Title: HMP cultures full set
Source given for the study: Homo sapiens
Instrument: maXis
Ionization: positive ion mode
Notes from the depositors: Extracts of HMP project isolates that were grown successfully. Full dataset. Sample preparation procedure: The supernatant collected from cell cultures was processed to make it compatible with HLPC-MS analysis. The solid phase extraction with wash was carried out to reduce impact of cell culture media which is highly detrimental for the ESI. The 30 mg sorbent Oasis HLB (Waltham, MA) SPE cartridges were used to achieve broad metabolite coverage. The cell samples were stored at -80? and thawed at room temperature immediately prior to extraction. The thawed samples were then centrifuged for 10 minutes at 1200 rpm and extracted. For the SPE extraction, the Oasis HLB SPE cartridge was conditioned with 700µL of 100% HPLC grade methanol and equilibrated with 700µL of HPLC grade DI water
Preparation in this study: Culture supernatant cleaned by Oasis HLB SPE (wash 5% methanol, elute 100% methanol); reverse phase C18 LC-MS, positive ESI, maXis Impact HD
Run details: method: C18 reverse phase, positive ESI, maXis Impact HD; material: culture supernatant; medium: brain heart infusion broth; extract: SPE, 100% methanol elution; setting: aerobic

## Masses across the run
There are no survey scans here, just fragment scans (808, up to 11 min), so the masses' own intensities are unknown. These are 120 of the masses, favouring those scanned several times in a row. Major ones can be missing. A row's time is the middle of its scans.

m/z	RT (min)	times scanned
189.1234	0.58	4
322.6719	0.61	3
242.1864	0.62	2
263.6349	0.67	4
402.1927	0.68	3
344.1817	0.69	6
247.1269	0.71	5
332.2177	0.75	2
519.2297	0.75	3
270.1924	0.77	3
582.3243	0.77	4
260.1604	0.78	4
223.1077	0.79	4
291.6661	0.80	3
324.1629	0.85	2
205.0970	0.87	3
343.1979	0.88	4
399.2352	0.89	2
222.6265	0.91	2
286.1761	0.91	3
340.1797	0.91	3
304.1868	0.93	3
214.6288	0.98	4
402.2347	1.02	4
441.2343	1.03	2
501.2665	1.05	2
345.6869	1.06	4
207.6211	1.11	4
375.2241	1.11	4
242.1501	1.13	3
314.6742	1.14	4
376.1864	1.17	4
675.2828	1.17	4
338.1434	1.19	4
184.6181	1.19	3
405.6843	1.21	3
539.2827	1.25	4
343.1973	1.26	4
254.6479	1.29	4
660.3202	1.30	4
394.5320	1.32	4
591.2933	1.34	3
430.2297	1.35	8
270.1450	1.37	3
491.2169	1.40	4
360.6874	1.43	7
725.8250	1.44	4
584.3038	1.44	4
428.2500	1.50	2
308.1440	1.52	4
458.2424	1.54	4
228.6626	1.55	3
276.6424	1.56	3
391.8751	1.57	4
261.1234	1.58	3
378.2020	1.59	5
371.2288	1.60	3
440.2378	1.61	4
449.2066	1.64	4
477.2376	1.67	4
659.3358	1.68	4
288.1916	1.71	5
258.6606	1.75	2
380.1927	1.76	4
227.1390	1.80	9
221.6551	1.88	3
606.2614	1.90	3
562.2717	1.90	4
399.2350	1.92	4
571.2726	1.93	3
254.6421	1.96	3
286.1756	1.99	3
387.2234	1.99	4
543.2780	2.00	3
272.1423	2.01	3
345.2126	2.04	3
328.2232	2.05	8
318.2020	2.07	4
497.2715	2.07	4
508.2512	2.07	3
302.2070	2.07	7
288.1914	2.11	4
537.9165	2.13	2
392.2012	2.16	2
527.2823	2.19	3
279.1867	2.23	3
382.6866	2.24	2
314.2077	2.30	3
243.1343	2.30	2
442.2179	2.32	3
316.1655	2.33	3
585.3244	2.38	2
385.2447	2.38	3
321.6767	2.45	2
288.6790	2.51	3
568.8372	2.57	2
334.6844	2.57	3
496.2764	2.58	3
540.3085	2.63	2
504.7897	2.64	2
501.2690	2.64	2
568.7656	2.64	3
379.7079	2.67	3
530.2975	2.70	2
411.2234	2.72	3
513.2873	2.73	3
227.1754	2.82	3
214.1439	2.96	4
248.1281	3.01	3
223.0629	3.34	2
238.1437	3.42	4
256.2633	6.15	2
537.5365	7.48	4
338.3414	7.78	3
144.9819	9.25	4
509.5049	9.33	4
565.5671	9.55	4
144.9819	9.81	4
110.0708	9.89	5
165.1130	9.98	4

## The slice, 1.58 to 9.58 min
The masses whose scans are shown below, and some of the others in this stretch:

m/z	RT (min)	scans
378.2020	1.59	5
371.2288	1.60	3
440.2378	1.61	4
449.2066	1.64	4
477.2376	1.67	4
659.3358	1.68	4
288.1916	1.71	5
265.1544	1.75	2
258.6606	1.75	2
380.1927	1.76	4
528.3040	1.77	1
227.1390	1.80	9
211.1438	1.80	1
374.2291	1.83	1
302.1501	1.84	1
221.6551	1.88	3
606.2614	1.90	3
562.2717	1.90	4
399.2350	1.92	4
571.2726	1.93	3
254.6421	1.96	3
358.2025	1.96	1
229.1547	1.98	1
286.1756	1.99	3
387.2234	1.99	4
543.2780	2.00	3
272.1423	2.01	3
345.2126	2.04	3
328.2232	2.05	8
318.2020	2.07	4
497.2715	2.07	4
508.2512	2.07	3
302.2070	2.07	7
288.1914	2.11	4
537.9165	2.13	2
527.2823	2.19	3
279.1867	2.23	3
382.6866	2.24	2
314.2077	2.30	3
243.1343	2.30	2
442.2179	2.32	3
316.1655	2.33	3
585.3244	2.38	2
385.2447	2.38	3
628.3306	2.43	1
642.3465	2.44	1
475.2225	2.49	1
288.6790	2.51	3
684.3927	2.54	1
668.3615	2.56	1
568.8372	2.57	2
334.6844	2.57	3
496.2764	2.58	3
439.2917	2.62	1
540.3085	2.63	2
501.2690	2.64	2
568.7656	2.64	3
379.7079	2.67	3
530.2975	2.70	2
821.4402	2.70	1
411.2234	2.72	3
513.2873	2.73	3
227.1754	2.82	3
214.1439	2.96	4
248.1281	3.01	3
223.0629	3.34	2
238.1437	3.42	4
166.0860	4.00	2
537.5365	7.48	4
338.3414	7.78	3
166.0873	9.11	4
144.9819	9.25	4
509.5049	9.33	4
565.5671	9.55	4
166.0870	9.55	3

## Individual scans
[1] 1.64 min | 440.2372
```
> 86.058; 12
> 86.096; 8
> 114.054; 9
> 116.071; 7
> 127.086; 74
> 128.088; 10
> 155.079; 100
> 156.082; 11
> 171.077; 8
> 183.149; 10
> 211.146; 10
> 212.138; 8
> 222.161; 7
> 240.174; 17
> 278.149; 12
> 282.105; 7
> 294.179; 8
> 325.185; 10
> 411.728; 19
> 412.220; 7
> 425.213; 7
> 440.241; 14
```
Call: Fragments with one fitting formula: 116.071 C5H10NO2+, 86.096 C5H12N+. No confident formula. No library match.

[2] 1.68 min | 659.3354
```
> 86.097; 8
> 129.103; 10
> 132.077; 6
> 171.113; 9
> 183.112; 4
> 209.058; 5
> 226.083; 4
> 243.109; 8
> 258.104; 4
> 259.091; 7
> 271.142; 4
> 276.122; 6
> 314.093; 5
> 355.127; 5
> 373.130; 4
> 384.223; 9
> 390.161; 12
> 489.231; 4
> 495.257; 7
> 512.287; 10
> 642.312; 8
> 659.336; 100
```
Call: C27H47N8O11+; most likely C27H46N8O11 as [M+H]+. No structure assigned. Likely class: Polypeptides. This scan alone may not settle the call.

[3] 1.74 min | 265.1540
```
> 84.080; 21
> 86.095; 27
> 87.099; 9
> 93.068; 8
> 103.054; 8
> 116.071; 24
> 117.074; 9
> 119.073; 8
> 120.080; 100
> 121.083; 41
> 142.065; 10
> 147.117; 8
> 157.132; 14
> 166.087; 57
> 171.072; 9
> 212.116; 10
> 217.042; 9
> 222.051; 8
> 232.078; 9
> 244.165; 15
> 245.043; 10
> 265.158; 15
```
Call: C14H21N2O3+; most likely C14H20N2O3 as [M+H]+. No structure assigned. Likely class: Carboxylic acids and derivatives.
Candidates for C14H20N2O3 [M+H]+, with the chance of each: 2-(5-aminopentanoylamino)-3-phenylpropanoic acid, NCCCCC(=O)NC(Cc1ccccc1)C(=O)O (19%) | Valylphenylalanine, CC(C)C(N)C(=O)NC(Cc1ccccc1)C(=O)O (5%) | other (76%)

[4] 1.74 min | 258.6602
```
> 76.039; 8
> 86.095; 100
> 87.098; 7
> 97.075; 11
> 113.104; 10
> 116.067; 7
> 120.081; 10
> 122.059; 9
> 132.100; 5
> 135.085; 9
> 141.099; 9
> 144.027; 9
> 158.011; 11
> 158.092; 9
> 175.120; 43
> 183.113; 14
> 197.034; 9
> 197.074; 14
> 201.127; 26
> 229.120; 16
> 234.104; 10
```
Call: No confident formula. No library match.

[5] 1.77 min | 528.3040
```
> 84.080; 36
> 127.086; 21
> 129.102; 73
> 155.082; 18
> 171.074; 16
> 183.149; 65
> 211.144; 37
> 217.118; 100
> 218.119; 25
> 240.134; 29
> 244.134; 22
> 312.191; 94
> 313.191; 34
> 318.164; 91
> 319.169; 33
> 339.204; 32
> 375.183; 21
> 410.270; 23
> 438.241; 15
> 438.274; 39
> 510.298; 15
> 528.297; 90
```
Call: Assigned ions: 318.164 C13H24N3O6+, 312.191 C15H26N3O4+, 217.118 C9H17N2O4+, 211.144 C11H19N2O2+, 183.149 C10H19N2O+, 129.102 C6H13N2O+. C24H42N5O8+; most likely C24H41N5O8 as [M+H]+. No structure assigned.

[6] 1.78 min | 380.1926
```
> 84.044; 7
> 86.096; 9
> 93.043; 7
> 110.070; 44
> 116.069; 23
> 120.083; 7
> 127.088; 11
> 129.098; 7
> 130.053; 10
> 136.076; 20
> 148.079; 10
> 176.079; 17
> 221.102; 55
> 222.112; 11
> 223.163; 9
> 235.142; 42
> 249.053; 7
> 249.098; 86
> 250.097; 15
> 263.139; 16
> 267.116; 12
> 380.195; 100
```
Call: Assigned ions: 263.139 C14H19N2O3+, 250.097 C15H12N3O+, 249.098 C11H13N4O3+, 221.102 C10H13N4O2+, 136.076 C8H10NO+, 116.069 C5H10NO2+. C17H26N5O5+; most likely C17H25N5O5 as [M+H]+. No structure assigned. Likely class: Polypeptides.

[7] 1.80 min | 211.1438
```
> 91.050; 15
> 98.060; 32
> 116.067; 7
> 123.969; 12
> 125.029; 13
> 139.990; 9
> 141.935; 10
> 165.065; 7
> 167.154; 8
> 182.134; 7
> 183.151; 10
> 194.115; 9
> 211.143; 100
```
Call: Precursor loses CO2 to 167.154. Fragment formulas: 167.154 C10H19N2+, 98.060 C5H8NO+, 91.050 C2H7N2O2+. C11H19N2O2+; most likely C11H18N2O2 as [M+H]+. No structure assigned.

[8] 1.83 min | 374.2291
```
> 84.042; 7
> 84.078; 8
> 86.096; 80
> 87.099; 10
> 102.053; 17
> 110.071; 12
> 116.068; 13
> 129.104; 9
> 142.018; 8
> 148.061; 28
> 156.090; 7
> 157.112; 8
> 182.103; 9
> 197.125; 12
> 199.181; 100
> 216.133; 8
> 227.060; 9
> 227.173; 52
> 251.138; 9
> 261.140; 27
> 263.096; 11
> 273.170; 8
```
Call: Fragments: 227.173 C12H23N2O2+, 199.181 C11H23N2O+, 86.096 C5H12N+. C17H32N3O6+; most likely C17H31N3O6 as [M+H]+. No structure assigned.
Candidates for C17H31N3O6 [M+H]+, with the chance of each: Leu-Leu-Glu, CC(C)CC(N)C(=O)NC(CC(C)C)C(=O)NC(CCC(=O)O)C(=O)O (18%) | Ile-Ile-Glu, CCC(C)C(N)C(=O)NC(C(=O)NC(CCC(=O)O)C(=O)O)C(C)CC (18%) | Leu-Ile-Glu, CCC(C)C(NC(=O)C(N)CC(C)C)C(=O)NC(CCC(=O)O)C(=O)O (8%) | Ile-Leu-Glu, CCC(C)C(N)C(=O)NC(CC(C)C)C(=O)NC(CCC(=O)O)C(=O)O (6%) | other (50%)

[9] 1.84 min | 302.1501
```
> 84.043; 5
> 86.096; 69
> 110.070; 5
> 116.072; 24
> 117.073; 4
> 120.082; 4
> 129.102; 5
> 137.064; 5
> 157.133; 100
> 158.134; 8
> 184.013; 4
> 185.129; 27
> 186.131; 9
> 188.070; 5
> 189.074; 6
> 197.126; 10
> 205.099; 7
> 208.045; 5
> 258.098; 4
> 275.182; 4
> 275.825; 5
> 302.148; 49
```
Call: Best ion formula, uncertain: C16H20N3O3+. This scan alone may not settle the call.

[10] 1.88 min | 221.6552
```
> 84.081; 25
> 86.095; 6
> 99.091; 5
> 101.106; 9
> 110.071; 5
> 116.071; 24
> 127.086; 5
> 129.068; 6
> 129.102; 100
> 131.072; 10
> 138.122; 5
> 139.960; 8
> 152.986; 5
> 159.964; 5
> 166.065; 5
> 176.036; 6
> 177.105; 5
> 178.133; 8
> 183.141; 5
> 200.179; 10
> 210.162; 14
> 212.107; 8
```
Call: No confident formula. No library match.

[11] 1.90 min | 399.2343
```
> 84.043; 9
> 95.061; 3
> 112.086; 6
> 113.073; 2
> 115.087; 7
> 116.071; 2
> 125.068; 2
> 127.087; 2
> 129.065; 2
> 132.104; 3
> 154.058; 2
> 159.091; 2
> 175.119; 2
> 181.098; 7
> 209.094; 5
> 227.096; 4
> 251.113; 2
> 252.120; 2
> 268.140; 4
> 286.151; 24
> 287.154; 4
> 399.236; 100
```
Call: Fragments: 286.151 C11H20N5O4+, 181.098 C9H13N2O2+, 115.087 C5H11N2O+, 84.043 C4H6NO+. C17H31N6O5+; most likely C17H30N6O5 as [M+H]+. No structure assigned.

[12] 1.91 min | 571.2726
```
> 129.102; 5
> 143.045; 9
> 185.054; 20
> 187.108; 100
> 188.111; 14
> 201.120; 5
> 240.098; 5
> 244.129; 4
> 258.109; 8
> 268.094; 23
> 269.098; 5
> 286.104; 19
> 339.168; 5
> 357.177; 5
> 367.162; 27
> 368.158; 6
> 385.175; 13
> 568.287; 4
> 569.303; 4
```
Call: Peaks explained: 187.108 C8H15N2O3+, 185.054 C7H9N2O4+. C24H39N6O10+; most likely C24H38N6O10 as [M+H]+. No structure assigned.

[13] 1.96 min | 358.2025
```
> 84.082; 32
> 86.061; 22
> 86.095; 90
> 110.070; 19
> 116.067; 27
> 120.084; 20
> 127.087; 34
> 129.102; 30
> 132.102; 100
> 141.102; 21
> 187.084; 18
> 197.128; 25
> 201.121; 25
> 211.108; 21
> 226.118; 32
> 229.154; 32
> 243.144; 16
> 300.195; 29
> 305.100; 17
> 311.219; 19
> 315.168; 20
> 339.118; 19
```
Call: Fragments with one fitting formula: 132.102 C6H14NO2+, 127.087 C6H11N2O+, 86.095 C5H12N+, 86.061 C4H8NO+. No confident formula. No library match.

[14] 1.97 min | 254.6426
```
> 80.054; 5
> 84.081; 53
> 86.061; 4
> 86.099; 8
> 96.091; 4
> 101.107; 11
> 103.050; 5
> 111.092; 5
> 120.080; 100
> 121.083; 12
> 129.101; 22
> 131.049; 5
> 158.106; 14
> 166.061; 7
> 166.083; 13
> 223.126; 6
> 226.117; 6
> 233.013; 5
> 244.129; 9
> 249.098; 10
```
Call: No confident formula. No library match.

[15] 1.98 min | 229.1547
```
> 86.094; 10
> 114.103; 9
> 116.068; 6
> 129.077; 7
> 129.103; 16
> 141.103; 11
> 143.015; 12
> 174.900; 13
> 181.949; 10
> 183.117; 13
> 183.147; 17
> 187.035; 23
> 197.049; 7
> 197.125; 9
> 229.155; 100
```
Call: Best ion formula, uncertain: C11H21N2O3+. Possibly formed in the source.

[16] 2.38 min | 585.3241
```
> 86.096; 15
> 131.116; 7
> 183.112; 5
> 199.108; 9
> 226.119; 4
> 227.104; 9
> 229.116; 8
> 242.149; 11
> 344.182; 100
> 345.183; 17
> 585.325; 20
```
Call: Assigned product ions: 344.182 C15H26N3O6+, 242.149 C11H20N3O3+, 199.108 C9H15N2O3+, 86.096 C5H12N+. C26H45N6O9+; most likely C26H44N6O9 as [M+H]+. No structure assigned. Likely class: Carboxylic acids and derivatives.
Candidates for C26H44N6O9 [M+H]+, with the chance of each: CC(C)CC(N)C(=O)NC(CCC(N)=O)C(=O)N1CCCC1C(=O)NC(CCC(=O)O)C(=O)NC(C(=O)O)C(C)C (in silico) (11%) | CCC(C)C(N)C(=O)NC(CCC(N)=O)C(=O)N1CCCC1C(=O)NC(CCC(=O)O)C(=O)NC(C(=O)O)C(C)C (in silico) (7%) | other (82%)

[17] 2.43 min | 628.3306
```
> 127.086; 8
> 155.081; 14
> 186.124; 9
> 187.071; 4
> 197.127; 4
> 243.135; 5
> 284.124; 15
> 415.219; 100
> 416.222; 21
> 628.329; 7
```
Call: Assigned ions: 186.124 C8H16N3O2+, 155.081 C7H11N2O2+, 127.086 C6H11N2O+. C27H46N7O10+; most likely C27H45N7O10 as [M+H]+. No structure assigned.
Candidates for C27H45N7O10 [M+H]+, with the chance of each: CCC(C)C(NC(=O)C(CCC(=O)O)NC(=O)CNC(=O)C1CCCN1C(=O)C(NC(=O)C(N)CC(N)=O)C(C)C)C(=O)O (in silico) (8%) | CC(C)CC(NC(=O)C(CCC(=O)O)NC(=O)CNC(=O)C1CCCN1C(=O)C(NC(=O)C(N)CC(N)=O)C(C)C)C(=O)O (in silico) (3%) | other (89%)

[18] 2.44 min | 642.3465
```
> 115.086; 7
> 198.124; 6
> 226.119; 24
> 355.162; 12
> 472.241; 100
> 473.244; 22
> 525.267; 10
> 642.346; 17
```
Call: Assigned product ions: 355.162 C15H23N4O6+, 226.119 C10H16N3O3+, 198.124 C9H16N3O2+, 115.086 C5H11N2O+. C28H48N7O10+; most likely C28H47N7O10 as [M+H]+. No structure assigned.

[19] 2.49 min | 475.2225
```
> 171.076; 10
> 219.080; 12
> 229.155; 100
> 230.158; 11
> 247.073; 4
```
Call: Peaks explained: 229.155 C11H21N2O3+, 171.076 C7H11N2O3+. Ion formula C20H35N4O7S+; adduct and structure open.

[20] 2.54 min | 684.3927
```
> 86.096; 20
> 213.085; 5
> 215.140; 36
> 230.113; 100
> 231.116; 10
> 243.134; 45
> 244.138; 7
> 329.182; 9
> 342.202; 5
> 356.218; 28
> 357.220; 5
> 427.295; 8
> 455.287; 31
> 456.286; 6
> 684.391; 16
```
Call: Assigned product ions: 215.140 C10H19N2O3+, 86.096 C5H12N+. C31H54N7O10+; most likely C31H53N7O10 as [M+H]+. No structure assigned. Likely class: Carboxylic acids and derivatives.

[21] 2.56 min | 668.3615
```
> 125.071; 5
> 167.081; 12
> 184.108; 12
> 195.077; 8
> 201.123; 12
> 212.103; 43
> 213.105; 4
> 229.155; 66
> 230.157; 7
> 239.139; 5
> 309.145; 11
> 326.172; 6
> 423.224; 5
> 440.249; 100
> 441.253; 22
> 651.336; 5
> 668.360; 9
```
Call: Assigned product ions: 229.155 C11H21N2O3+, 212.103 C9H14N3O3+, 201.123 C9H17N2O3+, 195.077 C9H11N2O3+, 184.108 C8H14N3O2+, 167.081 C8H11N2O2+. C30H50N7O10+; most likely C30H49N7O10 as [M+H]+. No structure assigned. Likely class: Peptidomimetics.

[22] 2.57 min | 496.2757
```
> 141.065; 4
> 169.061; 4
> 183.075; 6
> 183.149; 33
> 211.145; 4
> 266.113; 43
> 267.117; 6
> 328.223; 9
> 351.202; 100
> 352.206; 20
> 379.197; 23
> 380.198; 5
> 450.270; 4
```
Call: C23H38N5O7+; most likely C23H37N5O7 as [M+H]+. No structure assigned. Likely class: Polypeptides.
Candidates for C23H37N5O7 [M+H]+, with the chance of each: CCC(C)C(NC(=O)C1CCCN1C(=O)CNC(=O)C1CCC(=O)N1)C(=O)NC(C(=O)O)C(C)C (in silico) (15%) | CC(C)CC(NC(=O)C1CCCN1C(=O)CNC(=O)C1CCC(=O)N1)C(=O)NC(C(=O)O)C(C)C (in silico) (4%) | other (81%)

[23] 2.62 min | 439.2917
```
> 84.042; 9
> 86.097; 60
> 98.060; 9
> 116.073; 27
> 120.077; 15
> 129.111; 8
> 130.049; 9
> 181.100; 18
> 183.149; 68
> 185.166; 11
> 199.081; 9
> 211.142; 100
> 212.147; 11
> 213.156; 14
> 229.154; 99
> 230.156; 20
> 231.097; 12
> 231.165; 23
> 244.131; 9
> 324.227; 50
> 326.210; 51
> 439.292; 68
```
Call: Peaks explained: 229.154 C11H21N2O3+, 211.142 C11H19N2O2+, 183.149 C10H19N2O+, 86.097 C5H12N+. C22H39N4O5+; most likely C22H38N4O5 as [M+H]+. No structure assigned. Likely class: Polypeptides.
Candidates for C22H38N4O5 [M+H]+, with the chance of each: CCC(C)C(N)C(=O)N1CCCC1C(=O)NC(CC(C)C)C(=O)N1CCCC1C(=O)O (in silico) (7%) | CC(C)CC(N)C(=O)N1CCCC1C(=O)NC(CC(C)C)C(=O)N1CCCC1C(=O)O (in silico) (6%) | CCC(C)C(NC(=O)C1CCCN1C(=O)C(N)CC(C)C)C(=O)N1CCCC1C(=O)O (in silico) (4%) | other (83%)

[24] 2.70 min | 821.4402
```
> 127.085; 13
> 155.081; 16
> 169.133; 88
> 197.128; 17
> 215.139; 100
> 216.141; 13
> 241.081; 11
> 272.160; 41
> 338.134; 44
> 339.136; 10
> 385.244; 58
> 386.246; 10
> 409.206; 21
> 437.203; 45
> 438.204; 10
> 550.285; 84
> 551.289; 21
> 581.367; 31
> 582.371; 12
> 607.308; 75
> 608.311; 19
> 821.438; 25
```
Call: C38H61N8O12+; most likely C38H60N8O12 as [M+H]+. No structure assigned.
Candidates for C38H60N8O12 [M+H]+, with the chance of each: CC(C)CC(NC(=O)C(NC(=O)C1CCCN1C(=O)C(CCC(=O)O)NC(=O)C1CCC(=O)N1)C(C)C)C(=O)NCC(=O)N1CCCC1C(=O)NC(C(=O)O)C(C)C (in silico) (20%) | other (80%)

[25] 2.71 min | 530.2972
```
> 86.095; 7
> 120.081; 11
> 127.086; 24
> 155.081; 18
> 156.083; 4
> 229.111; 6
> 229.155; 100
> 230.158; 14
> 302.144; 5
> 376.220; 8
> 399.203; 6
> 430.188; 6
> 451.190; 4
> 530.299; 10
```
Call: C27H40N5O6+; most likely C27H39N5O6 as [M+H]+. No structure assigned. Likely class: Polypeptides.
Candidates for C27H39N5O6 [M+H]+, with the chance of each: CCC(C)C(NC(=O)C1CCCN1C(=O)C(Cc1ccccc1)NC(=O)C1CCCN1C(=O)CN)C(=O)O (45%) | CC(C)CC(NC(=O)C1CCCN1C(=O)C(Cc1ccccc1)NC(=O)C1CCCN1C(=O)CN)C(=O)O (14%) | other (41%)

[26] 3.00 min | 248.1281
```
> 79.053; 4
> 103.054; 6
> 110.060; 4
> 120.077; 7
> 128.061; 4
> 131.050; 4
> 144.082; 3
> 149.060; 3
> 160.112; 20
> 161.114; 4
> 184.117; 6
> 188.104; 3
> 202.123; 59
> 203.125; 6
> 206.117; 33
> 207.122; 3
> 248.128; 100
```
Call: Assigned ions: 206.117 C12H16NO2+, 202.123 C13H16NO+, 160.112 C11H14N+, 103.054 C8H7+. C14H18NO3+; most likely C14H17NO3 as [M+H]+. No structure assigned. Likely class: Carboxylic acids and derivatives.
Candidates for C14H17NO3 [M+H]+, with the chance of each: 2-(4-oxopent-2-en-2-ylamino)-3-phenylpropanoic acid, CC(=O)C=C(C)NC(Cc1ccccc1)C(=O)O (44%) | other (56%)

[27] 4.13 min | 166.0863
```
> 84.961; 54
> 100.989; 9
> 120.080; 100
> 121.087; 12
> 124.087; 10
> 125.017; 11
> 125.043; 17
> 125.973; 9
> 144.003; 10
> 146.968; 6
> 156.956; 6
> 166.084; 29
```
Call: C9H12NO2+; most likely C9H11NO2 as [M+H]+. No structure assigned.
Candidates for C9H11NO2 [M+H]+, with the chance of each: Phenylalanine, NC(Cc1ccccc1)C(=O)O (34%) | O=C(O)C1CCC2=C1NCC=C2 (4%) | other (62%)

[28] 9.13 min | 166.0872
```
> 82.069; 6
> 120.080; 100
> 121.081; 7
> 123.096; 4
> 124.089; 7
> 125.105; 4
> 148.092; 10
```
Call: Ion formula C9H12NO2+; adduct and structure open.

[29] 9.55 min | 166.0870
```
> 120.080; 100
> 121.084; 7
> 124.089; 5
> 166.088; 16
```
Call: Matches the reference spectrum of Phenylalanine. Formula C9H11NO2, ion [M+H]+, structure NC(Cc1ccccc1)C(=O)O. Class: Organic acids and derivatives / Carboxylic acids and derivatives.

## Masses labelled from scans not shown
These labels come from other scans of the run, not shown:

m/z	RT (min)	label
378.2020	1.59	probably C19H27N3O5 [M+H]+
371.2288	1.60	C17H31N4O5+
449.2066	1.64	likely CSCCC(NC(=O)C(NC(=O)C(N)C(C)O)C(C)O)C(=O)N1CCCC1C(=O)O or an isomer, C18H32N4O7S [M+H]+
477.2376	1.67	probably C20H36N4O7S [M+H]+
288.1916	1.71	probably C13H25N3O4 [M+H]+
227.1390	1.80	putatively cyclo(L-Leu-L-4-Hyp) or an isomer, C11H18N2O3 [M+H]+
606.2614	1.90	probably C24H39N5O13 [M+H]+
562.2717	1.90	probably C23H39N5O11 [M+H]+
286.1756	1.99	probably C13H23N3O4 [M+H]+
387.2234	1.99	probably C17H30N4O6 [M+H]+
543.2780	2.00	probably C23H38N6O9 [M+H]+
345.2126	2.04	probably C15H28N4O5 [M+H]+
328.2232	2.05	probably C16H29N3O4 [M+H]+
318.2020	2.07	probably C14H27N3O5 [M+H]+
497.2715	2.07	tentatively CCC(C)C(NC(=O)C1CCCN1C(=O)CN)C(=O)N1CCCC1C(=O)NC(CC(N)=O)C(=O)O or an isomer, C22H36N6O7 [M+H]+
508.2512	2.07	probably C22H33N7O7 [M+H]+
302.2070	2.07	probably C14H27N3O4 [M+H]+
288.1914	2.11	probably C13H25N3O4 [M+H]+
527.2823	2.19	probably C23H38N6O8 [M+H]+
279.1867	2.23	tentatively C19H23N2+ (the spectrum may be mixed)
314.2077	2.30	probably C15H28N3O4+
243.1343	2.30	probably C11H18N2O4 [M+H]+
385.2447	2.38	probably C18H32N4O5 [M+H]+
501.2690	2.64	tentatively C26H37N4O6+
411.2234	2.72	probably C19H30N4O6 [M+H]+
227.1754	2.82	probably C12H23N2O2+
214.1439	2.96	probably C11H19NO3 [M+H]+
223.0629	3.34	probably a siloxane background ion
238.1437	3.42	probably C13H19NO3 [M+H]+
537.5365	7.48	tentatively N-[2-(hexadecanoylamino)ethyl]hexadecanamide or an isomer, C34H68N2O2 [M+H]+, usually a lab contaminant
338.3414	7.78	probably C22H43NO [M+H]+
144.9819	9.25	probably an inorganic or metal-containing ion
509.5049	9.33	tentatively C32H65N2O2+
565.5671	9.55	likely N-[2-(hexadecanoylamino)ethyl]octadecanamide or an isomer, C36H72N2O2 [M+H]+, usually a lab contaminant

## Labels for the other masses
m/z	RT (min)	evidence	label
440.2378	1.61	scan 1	unlabelled
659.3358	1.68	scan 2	probably C27H46N8O11 [M+H]+
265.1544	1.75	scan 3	probably C14H20N2O3 [M+H]+
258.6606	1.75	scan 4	unlabelled
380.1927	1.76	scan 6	probably C17H25N5O5 [M+H]+
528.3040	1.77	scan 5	probably C24H41N5O8 [M+H]+
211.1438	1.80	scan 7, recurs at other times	probably C11H18N2O2 [M+H]+ (perhaps background, or a peak's tail)
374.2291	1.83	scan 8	probably C17H31N3O6 [M+H]+
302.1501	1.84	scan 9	tentatively C16H20N3O3+
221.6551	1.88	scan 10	unlabelled
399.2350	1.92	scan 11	probably C17H30N6O5 [M+H]+
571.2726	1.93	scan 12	probably C24H38N6O10 [M+H]+
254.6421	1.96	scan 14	unlabelled
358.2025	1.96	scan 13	unlabelled
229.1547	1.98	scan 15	tentatively C11H21N2O3+
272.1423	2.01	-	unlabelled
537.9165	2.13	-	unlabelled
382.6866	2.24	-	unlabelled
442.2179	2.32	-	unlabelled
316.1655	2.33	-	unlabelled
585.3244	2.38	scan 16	probably C26H44N6O9 [M+H]+
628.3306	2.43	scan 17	probably C27H45N7O10 [M+H]+
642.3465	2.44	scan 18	probably C28H47N7O10 [M+H]+
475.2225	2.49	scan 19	C20H35N4O7S+
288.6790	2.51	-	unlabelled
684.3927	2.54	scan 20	probably C31H53N7O10 [M+H]+
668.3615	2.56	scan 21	probably C30H49N7O10 [M+H]+
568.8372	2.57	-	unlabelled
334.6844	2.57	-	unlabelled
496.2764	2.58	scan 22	probably C23H37N5O7 [M+H]+
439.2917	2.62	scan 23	probably C22H38N4O5 [M+H]+
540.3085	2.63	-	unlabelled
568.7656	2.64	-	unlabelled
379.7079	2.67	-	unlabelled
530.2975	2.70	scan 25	probably C27H39N5O6 [M+H]+
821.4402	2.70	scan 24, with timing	probably [2M+H]+ of the molecule that gives 411.2234 (C19H30N4O6)
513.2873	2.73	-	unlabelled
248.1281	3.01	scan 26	probably C14H17NO3 [M+H]+
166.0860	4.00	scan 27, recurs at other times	probably C9H11NO2 [M+H]+ (perhaps background, or a peak's tail)
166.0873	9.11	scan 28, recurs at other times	C9H12NO2+ (perhaps background, or a peak's tail)
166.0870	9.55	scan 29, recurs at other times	putatively Phenylalanine, C9H11NO2 [M+H]+ (perhaps background, or a peak's tail)

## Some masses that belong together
- At 2.72 min, 2 masses probably come from one molecule, C19H30N4O6: 411.2234 [M+H]+ and 821.4402 [2M+H]+.